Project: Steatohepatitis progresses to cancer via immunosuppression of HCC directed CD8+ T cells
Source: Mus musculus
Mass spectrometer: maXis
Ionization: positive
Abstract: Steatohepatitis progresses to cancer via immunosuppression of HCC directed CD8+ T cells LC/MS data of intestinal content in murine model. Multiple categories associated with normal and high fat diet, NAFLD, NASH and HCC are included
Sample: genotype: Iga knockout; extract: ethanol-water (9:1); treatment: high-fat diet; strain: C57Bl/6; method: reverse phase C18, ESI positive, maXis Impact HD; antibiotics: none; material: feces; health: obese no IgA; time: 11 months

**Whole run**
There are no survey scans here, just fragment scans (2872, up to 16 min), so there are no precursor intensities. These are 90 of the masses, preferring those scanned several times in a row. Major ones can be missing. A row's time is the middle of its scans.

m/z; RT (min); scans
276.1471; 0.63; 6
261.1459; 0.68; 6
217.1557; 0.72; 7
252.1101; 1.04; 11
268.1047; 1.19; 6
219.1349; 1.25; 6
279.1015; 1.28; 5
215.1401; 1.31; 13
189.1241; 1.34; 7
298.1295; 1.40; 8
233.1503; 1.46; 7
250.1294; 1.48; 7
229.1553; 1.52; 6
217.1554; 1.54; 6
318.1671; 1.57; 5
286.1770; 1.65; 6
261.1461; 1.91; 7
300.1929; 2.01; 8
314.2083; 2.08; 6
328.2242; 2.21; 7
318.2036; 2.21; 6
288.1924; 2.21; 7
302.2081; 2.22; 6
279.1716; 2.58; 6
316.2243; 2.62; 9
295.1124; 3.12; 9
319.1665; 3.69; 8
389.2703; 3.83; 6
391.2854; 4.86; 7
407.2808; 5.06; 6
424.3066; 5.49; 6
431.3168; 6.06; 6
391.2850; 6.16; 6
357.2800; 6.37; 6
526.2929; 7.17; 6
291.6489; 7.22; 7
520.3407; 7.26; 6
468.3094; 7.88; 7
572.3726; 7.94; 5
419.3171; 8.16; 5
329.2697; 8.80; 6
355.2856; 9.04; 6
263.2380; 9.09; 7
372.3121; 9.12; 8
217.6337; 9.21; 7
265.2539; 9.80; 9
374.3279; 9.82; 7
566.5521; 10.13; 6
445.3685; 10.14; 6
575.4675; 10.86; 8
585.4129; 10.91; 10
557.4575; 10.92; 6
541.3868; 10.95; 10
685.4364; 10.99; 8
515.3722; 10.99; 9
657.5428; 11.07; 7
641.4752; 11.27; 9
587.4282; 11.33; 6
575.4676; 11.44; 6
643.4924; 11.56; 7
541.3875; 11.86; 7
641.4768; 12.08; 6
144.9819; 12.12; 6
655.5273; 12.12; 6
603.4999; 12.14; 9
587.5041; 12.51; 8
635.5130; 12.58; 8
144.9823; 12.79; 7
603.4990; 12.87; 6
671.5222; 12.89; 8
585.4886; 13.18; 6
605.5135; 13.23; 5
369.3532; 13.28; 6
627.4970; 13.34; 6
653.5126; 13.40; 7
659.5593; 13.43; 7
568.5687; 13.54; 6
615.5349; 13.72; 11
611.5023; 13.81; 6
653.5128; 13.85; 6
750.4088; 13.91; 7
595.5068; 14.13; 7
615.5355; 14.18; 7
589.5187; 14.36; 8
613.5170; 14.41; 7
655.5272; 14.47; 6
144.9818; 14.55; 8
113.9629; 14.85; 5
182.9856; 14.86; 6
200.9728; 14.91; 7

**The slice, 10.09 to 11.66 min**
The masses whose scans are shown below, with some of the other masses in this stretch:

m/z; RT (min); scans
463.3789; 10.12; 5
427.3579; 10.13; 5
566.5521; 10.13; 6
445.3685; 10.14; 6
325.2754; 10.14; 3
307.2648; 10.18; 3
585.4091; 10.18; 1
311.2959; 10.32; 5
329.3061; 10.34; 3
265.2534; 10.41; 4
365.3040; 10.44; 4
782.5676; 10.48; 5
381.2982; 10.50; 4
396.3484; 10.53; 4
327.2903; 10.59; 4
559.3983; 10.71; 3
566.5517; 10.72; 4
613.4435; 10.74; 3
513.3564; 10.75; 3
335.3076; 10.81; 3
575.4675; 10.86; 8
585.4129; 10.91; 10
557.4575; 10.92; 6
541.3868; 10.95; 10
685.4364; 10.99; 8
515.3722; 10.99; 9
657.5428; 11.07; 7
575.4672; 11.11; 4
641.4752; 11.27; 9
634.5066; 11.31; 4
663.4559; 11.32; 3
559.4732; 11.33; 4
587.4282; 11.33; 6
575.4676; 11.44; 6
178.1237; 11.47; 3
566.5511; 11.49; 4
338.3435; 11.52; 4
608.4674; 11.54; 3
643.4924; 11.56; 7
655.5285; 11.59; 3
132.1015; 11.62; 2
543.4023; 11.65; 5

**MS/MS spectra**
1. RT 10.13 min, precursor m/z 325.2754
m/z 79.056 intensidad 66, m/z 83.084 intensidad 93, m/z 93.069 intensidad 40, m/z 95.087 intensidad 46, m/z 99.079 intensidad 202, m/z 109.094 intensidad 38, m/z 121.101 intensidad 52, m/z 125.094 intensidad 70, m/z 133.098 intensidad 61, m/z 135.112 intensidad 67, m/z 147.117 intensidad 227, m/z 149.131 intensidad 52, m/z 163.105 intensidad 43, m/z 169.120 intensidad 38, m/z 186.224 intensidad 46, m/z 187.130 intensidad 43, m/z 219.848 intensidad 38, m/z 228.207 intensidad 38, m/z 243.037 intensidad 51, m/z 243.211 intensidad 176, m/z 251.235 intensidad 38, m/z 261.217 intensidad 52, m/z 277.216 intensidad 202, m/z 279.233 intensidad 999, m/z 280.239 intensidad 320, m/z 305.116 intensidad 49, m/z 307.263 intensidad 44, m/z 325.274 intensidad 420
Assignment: A weak lead: FA 18:2;O ethyl ester, C20H36O3, [M+H]+. (p = 0.52).
Peaks:
121.101: C9H13+
147.117: C11H15+
243.211: C18H27+
277.216: C18H29O2+
279.233: C18H31O2+ (C2H6O lost)
307.263: C20H35O2+ (H2O lost)
325.274: C20H37O3+ (precursor)

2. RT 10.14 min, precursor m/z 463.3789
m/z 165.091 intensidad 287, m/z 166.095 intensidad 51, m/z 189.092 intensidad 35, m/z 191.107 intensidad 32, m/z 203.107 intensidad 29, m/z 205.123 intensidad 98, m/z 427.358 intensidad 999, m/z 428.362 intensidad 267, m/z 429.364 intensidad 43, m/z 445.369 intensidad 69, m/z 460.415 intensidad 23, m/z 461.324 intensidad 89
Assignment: Tentatively Cc1c(C)c2c(c(C)c1O)CCC(C)(CCCC(C)CCCC(C)(O)CCCC(C)(C)O)O2 or a related isomer (C29H50O4, [M+H]+). (p = 0.51). Likely class: Prenol lipids.
Structure candidates for C29H50O4 [M+H]+, most likely first:
Cc1c(C)c2c(c(C)c1O)CCC(C)(CCCC(C)CCCC(C)(O)CCCC(C)(C)O)O2 (0.37)
CC1=C(C)C(=O)C(CCC(C)(O)CCCC(C)CCCC(C)CCCC(C)(C)O)=C(C)C1=O (0.10)
Cc1c(C)c2c(c(C)c1O)CCC(C)(CCCC(C)CC(O)CC(C)CCCC(C)(C)O)O2 (0.09)
Cc1c(C)c2c(c(C)c1O)CC(O)C(C)(CCCC(C)CCCC(C)CCCC(C)CO)O2 (in silico) (0.04)
other (0.40)
Peaks:
165.091: C10H13O2+
205.123: C13H17O2+
427.358: C29H47O2+ (2 H2O lost)
445.369: C29H49O3+ (H2O lost)

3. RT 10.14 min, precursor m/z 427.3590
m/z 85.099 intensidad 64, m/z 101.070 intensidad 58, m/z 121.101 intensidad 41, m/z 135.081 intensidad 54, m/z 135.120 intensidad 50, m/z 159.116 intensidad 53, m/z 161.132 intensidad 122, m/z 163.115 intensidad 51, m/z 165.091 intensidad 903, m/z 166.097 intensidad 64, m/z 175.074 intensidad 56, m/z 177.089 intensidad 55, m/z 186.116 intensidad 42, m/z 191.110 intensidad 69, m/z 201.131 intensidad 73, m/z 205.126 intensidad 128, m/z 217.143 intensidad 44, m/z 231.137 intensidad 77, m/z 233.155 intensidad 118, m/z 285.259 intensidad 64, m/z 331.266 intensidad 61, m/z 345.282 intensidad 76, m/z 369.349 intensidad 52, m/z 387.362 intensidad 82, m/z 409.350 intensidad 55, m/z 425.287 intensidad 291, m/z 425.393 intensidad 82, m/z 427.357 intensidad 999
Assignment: Elutes with scan 2, and the two masses fit one molecule, C29H50O4, as [M+H]+ there and [M+H-2H2O]+ here. The ion is then C29H47O2+.
Structure candidates for C29H46O2 [M+H]+, most likely first:
CC(C)=CCCC(C)=CCCC(C)CCCC1(C)CCc2c(C)c(O)c(C)c(C)c2O1 (0.21)
Cc1c(C)c2c(c(C)c1O)CCC(C)(CCCC(C)CC=CC(C)C=CCC(C)C)O2 (0.09)
other (0.70)
Peaks:
121.101: C9H13+
161.132: C12H17+
165.091: C10H13O2+
175.074: C11H11O2+
231.137: C15H19O2+
233.155: C15H21O2+
285.259: C21H33+
427.357: C29H47O2+ (precursor)

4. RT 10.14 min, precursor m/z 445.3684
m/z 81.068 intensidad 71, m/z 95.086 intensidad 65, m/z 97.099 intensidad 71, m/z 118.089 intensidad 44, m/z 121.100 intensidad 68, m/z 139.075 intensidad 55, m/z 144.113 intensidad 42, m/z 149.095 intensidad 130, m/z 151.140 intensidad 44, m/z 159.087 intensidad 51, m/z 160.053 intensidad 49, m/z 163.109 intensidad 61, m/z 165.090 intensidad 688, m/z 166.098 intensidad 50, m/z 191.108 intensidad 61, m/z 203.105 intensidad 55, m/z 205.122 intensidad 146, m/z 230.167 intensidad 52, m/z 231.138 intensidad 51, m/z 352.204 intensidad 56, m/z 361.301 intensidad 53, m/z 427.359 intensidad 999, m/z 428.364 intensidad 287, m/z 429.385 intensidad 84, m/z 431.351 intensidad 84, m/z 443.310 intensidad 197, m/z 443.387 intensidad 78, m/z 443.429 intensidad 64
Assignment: Comes out with scan 2, and the two masses fit one molecule, C29H50O4, as [M+H]+ there and [M+H-H2O]+ here. So this ion is probably C29H49O3+.
Peaks:
95.086: C7H11+
139.075: C8H11O2+
165.090: C10H13O2+
205.122: C13H17O2+
231.138: C15H19O2+
427.359: C29H47O2+ (H2O lost)
431.351: C28H47O3+ (CH2 lost)

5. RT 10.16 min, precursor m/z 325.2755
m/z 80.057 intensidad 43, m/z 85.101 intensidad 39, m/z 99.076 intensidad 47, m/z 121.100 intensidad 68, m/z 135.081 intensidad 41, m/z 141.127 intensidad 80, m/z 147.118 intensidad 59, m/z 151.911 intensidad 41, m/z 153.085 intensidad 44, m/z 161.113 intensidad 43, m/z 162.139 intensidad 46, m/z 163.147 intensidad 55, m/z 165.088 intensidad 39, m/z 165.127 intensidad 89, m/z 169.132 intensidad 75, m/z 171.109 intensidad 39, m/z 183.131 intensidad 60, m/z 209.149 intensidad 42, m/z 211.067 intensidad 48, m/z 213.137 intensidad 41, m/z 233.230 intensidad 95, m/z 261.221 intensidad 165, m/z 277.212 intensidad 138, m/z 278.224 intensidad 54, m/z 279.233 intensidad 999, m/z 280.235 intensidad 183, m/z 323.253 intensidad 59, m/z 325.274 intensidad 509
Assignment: Ion C20H37O3+, likely [M+H]+ of C20H36O3; structure open. (p = 0.77).
Structure candidates for C20H36O3 [M+H]+, most likely first:
ethyl 2-decyl-1-oxaspiro[2.5]octane-2-carboxylate, CCCCCCCCCCC1(C(=O)OCC)OC12CCCCC2 (0.04)
ethyl (7Z)-1-oxacyclooctadec-7-ene-8-carboxylate, CCOC(=O)C1=CCCCCCOCCCCCCCCCC1 (0.04)
other (0.92)
Peaks:
135.081: C9H11O+
141.127: C9H17O+
147.118: C11H15+
165.127: C11H17O+
261.221: C18H29O+
279.233: C18H31O2+ (C2H6O lost)
325.274: C20H37O3+ (precursor)

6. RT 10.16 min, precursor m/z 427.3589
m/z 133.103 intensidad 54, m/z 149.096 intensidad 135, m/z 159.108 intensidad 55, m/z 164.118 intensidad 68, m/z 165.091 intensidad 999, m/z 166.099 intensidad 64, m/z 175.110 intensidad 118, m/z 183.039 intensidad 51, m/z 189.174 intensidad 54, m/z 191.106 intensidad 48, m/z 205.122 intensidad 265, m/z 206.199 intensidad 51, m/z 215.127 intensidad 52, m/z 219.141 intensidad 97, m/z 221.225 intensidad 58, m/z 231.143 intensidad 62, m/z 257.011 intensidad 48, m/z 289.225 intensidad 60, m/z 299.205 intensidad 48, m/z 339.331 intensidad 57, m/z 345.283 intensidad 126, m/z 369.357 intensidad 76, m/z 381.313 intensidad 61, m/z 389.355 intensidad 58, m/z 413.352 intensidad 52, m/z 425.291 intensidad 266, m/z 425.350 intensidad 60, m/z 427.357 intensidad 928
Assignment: Appears at about the same time as scan 2, and the two masses fit one molecule, C29H50O4, as [M+H]+ there and [M+H-2H2O]+ here. So this ion is probably C29H47O2+.
Structure candidates for C29H46O2 [M+H]+, most likely first:
CC(C)=CCCC(C)=CCCC(C)CCCC1(C)CCc2c(C)c(O)c(C)c(C)c2O1 (0.38)
C=CC(C(C)CCC=C(C)CCCC(C)C)C1(C)CCc2c(C)c(O)c(C)c(C)c2O1 (0.09)
Cc1c(C)c2c(c(C)c1O)CCC(C)(CCCC(C)CC=CC(C)C=CCC(C)C)O2 (0.08)
CC(C)=CCCC(C)CCCC(C)=CCCC1(C)CCc2c(C)c(O)c(C)c(C)c2O1 (in silico) (0.03)
other (0.42)
Peaks:
149.096: C10H13O+
165.091: C10H13O2+
191.106: C12H15O2+
205.122: C13H17O2+

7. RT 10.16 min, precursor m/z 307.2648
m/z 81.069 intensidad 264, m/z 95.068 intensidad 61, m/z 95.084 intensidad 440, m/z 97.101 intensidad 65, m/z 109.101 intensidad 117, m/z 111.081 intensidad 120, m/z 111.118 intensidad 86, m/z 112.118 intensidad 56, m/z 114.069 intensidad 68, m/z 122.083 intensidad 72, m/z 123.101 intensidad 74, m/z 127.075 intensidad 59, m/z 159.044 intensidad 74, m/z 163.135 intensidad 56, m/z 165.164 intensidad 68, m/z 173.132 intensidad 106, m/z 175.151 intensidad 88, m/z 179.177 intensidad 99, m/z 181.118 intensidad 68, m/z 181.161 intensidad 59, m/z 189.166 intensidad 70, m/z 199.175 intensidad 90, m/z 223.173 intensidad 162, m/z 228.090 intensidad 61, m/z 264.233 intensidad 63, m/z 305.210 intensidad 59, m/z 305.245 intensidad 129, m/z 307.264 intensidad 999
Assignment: The ion is C20H35O2+.

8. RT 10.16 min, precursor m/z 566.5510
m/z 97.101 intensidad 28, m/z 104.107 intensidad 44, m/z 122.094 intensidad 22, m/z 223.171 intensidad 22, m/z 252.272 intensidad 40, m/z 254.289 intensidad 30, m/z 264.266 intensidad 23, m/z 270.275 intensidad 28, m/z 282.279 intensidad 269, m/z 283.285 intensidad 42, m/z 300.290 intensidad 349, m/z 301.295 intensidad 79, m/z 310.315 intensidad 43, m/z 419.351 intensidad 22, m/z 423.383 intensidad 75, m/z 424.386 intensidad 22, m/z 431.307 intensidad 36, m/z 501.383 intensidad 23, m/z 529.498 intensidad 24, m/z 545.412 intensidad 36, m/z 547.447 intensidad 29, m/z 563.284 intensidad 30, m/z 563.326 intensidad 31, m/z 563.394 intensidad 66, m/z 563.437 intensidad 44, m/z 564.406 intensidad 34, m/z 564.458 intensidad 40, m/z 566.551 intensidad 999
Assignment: Ion formula probably C36H72NO3+. (p = 0.89).
Structure candidates for C36H71NO3 [M+H]+, most likely first:
CCCCCCCCCCCCCCCCCC(=O)NCCCCCCCCCCCCCCCCCC(=O)O (0.15)
other (0.85)
Peaks:
97.101: C7H13+
104.107: C5H14NO+
223.171: C14H23O2+
282.279: C18H36NO+
300.290: C18H38NO2+
423.383: C27H51O3+
566.551: C36H72NO3+ (precursor)

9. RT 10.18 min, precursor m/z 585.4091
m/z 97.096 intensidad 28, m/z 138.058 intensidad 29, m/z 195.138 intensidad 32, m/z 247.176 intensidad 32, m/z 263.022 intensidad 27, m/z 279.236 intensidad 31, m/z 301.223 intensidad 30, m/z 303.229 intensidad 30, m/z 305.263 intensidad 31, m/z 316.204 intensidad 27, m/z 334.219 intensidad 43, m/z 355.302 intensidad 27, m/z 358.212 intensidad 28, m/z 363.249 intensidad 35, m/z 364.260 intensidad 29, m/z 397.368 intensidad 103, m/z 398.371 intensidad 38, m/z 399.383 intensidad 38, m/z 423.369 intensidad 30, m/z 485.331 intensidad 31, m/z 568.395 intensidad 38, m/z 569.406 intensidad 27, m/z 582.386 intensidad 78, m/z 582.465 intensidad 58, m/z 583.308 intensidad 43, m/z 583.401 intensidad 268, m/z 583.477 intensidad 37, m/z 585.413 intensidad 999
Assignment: No confident formula. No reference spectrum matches.

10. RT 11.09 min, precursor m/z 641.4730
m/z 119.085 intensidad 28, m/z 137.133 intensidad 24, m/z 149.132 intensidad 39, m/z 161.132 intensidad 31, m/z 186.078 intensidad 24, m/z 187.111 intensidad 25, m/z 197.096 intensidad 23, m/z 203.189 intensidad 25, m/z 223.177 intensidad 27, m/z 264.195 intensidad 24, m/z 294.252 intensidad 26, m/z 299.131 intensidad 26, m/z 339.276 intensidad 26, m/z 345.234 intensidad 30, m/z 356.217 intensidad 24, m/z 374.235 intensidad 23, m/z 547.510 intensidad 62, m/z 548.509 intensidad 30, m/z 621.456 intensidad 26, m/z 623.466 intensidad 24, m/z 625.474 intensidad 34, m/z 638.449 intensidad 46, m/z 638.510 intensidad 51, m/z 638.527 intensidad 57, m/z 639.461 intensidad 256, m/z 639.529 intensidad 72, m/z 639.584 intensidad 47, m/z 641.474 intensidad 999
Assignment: Fragments with one fitting formula: 161.132 C12H17+, 149.132 C11H17+, 137.133 C10H17+, 119.085 C9H11+. Ranked ion formulas (unconfirmed): C35H65N2O8+, score 0.41. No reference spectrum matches.

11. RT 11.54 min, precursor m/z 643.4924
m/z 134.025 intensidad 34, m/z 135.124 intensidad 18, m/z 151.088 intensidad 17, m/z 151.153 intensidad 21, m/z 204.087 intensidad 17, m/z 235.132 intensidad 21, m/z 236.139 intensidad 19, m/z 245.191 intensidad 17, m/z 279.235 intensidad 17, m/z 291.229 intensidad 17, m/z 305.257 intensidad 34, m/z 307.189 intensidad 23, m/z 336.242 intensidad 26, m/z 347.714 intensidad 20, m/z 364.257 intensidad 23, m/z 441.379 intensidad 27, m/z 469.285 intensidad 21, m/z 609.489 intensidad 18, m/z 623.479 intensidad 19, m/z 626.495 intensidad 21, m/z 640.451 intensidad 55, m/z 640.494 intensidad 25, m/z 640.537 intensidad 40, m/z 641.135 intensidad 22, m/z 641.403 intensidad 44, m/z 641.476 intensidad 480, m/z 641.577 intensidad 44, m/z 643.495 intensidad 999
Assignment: Ion formula probably C38H68NaO6+.

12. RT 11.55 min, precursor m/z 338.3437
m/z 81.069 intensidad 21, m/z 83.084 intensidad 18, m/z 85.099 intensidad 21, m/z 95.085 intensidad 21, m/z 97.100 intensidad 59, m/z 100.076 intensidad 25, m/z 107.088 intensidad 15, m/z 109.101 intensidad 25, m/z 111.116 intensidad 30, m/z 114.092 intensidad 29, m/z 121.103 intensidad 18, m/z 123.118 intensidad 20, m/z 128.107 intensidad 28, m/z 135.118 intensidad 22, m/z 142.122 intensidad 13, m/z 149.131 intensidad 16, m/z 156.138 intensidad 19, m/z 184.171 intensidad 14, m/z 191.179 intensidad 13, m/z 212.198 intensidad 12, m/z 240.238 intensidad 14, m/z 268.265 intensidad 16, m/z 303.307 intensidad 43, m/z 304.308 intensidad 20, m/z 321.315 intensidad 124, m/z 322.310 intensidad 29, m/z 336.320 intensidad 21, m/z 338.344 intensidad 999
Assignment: A weak lead: FA 22:1 amide, C22H43NO, [M+H]+. This scan alone may not settle the call. (p = 0.65).
Peaks:
95.085: C7H11+
97.100: C7H13+
100.076: C5H10NO+
109.101: C8H13+
114.092: C6H12NO+
128.107: C7H14NO+
135.118: C10H15+
142.122: C8H16NO+
156.138: C9H18NO+
321.315: C22H41O+ (NH3 lost)
322.310: C21H40NO+ (CH4 lost)
338.344: C22H44NO+ (precursor)

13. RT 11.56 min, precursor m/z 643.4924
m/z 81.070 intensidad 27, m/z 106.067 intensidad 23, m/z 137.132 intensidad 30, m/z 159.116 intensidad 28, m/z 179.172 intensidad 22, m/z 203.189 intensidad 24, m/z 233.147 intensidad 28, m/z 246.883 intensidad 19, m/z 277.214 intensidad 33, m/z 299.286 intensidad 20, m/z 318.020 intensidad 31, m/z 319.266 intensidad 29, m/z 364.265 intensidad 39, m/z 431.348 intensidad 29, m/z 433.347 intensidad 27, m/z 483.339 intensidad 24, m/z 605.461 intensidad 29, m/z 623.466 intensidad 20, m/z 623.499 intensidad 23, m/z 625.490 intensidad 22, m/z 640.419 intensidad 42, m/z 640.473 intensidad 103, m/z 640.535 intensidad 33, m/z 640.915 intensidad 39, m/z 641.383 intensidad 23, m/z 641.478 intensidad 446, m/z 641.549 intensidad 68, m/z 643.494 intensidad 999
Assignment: Ion formula probably C38H68NaO6+.

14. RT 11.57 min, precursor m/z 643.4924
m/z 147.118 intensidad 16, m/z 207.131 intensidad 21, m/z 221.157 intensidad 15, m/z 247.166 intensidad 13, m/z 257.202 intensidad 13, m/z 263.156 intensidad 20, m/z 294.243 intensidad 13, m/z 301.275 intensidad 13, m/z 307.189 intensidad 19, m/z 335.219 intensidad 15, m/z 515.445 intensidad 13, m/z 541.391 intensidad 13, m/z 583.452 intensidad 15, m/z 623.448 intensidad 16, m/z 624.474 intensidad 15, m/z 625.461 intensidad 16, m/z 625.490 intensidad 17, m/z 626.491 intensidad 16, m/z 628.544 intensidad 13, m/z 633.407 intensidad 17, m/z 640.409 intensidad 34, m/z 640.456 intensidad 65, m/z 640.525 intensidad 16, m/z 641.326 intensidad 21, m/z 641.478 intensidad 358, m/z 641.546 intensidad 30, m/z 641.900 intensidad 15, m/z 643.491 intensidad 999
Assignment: Ion formula probably C38H68NaO6+. This scan alone may not settle the call.

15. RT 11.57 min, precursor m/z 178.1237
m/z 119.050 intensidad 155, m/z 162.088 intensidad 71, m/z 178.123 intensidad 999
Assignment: Ion formula probably C11H16NO+. This scan alone may not settle the call. (p = 0.80).
Peaks:
119.050: C8H7O+ (C3H9N lost)
178.123: C11H16NO+ (precursor)

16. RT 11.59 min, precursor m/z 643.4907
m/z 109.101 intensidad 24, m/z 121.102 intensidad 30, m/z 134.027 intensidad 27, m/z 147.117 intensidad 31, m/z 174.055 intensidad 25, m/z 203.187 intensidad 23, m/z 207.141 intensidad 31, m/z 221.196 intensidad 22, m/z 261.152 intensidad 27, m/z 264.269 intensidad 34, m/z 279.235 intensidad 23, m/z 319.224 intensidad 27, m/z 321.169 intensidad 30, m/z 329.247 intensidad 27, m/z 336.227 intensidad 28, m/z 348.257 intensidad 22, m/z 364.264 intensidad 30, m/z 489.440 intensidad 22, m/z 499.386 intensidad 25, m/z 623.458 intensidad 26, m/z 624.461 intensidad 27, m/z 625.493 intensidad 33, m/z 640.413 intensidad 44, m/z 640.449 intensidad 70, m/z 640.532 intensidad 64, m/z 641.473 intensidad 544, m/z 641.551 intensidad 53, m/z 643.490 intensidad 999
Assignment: Ion formula probably C38H68NaO6+. This scan alone may not settle the call.

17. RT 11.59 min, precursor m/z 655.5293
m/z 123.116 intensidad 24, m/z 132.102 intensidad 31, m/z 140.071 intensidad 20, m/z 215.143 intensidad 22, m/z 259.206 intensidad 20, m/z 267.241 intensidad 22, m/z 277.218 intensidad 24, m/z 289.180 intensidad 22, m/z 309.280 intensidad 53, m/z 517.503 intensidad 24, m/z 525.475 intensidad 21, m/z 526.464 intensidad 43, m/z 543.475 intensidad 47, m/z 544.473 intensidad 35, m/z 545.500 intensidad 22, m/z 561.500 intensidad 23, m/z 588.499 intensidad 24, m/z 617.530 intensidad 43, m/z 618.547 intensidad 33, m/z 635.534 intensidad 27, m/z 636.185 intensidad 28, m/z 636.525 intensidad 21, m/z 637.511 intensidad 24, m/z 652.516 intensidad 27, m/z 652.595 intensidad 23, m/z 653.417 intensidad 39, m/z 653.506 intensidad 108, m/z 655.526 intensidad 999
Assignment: Ion formula probably C42H71O5+. This scan alone may not settle the call.

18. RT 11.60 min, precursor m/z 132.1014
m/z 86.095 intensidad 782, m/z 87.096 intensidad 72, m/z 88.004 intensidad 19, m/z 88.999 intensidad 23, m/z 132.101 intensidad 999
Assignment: Ion formula probably C6H14NO2+. This scan alone may not settle the call.

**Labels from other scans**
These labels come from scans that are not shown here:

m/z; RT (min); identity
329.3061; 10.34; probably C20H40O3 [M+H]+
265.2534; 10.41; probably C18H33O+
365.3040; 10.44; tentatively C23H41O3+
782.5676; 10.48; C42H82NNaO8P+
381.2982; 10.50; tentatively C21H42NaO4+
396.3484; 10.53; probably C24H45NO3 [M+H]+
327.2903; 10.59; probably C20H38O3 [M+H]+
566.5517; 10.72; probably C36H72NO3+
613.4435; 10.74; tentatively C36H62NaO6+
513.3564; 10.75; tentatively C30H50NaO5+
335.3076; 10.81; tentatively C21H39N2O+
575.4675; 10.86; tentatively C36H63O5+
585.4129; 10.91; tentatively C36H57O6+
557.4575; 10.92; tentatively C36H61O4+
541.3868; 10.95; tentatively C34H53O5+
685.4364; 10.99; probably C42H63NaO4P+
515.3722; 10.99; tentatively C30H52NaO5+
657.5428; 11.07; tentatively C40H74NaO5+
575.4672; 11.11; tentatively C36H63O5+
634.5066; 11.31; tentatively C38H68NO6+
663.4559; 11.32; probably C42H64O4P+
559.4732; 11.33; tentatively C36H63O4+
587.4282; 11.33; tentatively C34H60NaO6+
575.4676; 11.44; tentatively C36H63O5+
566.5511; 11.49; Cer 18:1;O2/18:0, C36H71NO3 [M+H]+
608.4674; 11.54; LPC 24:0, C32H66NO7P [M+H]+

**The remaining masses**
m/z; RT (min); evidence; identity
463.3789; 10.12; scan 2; tentatively Cc1c(C)c2c(c(C)c1O)CCC(C)(CCCC(C)CCCC(C)(O)CCCC(C)(C)O)O2 or an isomer, C29H50O4 [M+H]+
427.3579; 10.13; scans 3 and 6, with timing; probably [M+H-2H2O]+ of the molecule that gives 463.3789 (C29H50O4)
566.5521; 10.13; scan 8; tentatively C36H72NO3+
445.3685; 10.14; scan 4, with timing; probably [M+H-H2O]+ of the molecule that gives 463.3789 (C29H50O4)
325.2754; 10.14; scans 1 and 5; tentatively FA 18:2;O ethyl ester, C20H36O3 [M+H]+
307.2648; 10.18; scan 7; probably C20H35O2+
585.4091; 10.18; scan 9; no label
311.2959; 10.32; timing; probably [M+H-H2O]+ of the molecule that gives 329.3061 (C20H40O3)
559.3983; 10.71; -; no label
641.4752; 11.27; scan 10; no label
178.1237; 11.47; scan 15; tentatively C11H16NO+
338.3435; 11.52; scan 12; tentatively FA 22:1 amide, C22H43NO [M+H]+, usually a lab contaminant
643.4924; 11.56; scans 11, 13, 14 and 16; tentatively C38H68NaO6+
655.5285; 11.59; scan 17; tentatively C42H71O5+
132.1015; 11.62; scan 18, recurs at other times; tentatively C6H14NO2+ (perhaps background, or a peak's tail)
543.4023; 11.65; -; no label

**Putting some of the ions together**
- At 10.12 min, 3 masses probably come from one molecule, tentatively Cc1c(C)c2c(c(C)c1O)CCC(C)(CCCC(C)CCCC(C)(O)CCCC(C)(C)O)O2 or an isomer (C29H50O4): 463.3789 [M+H]+, 445.3685 [M+H-H2O]+ and 427.3579 [M+H-2H2O]+.
- At 10.34 min, 2 masses probably come from one molecule, C20H40O3: 329.3061 [M+H]+ and 311.2959 [M+H-H2O]+.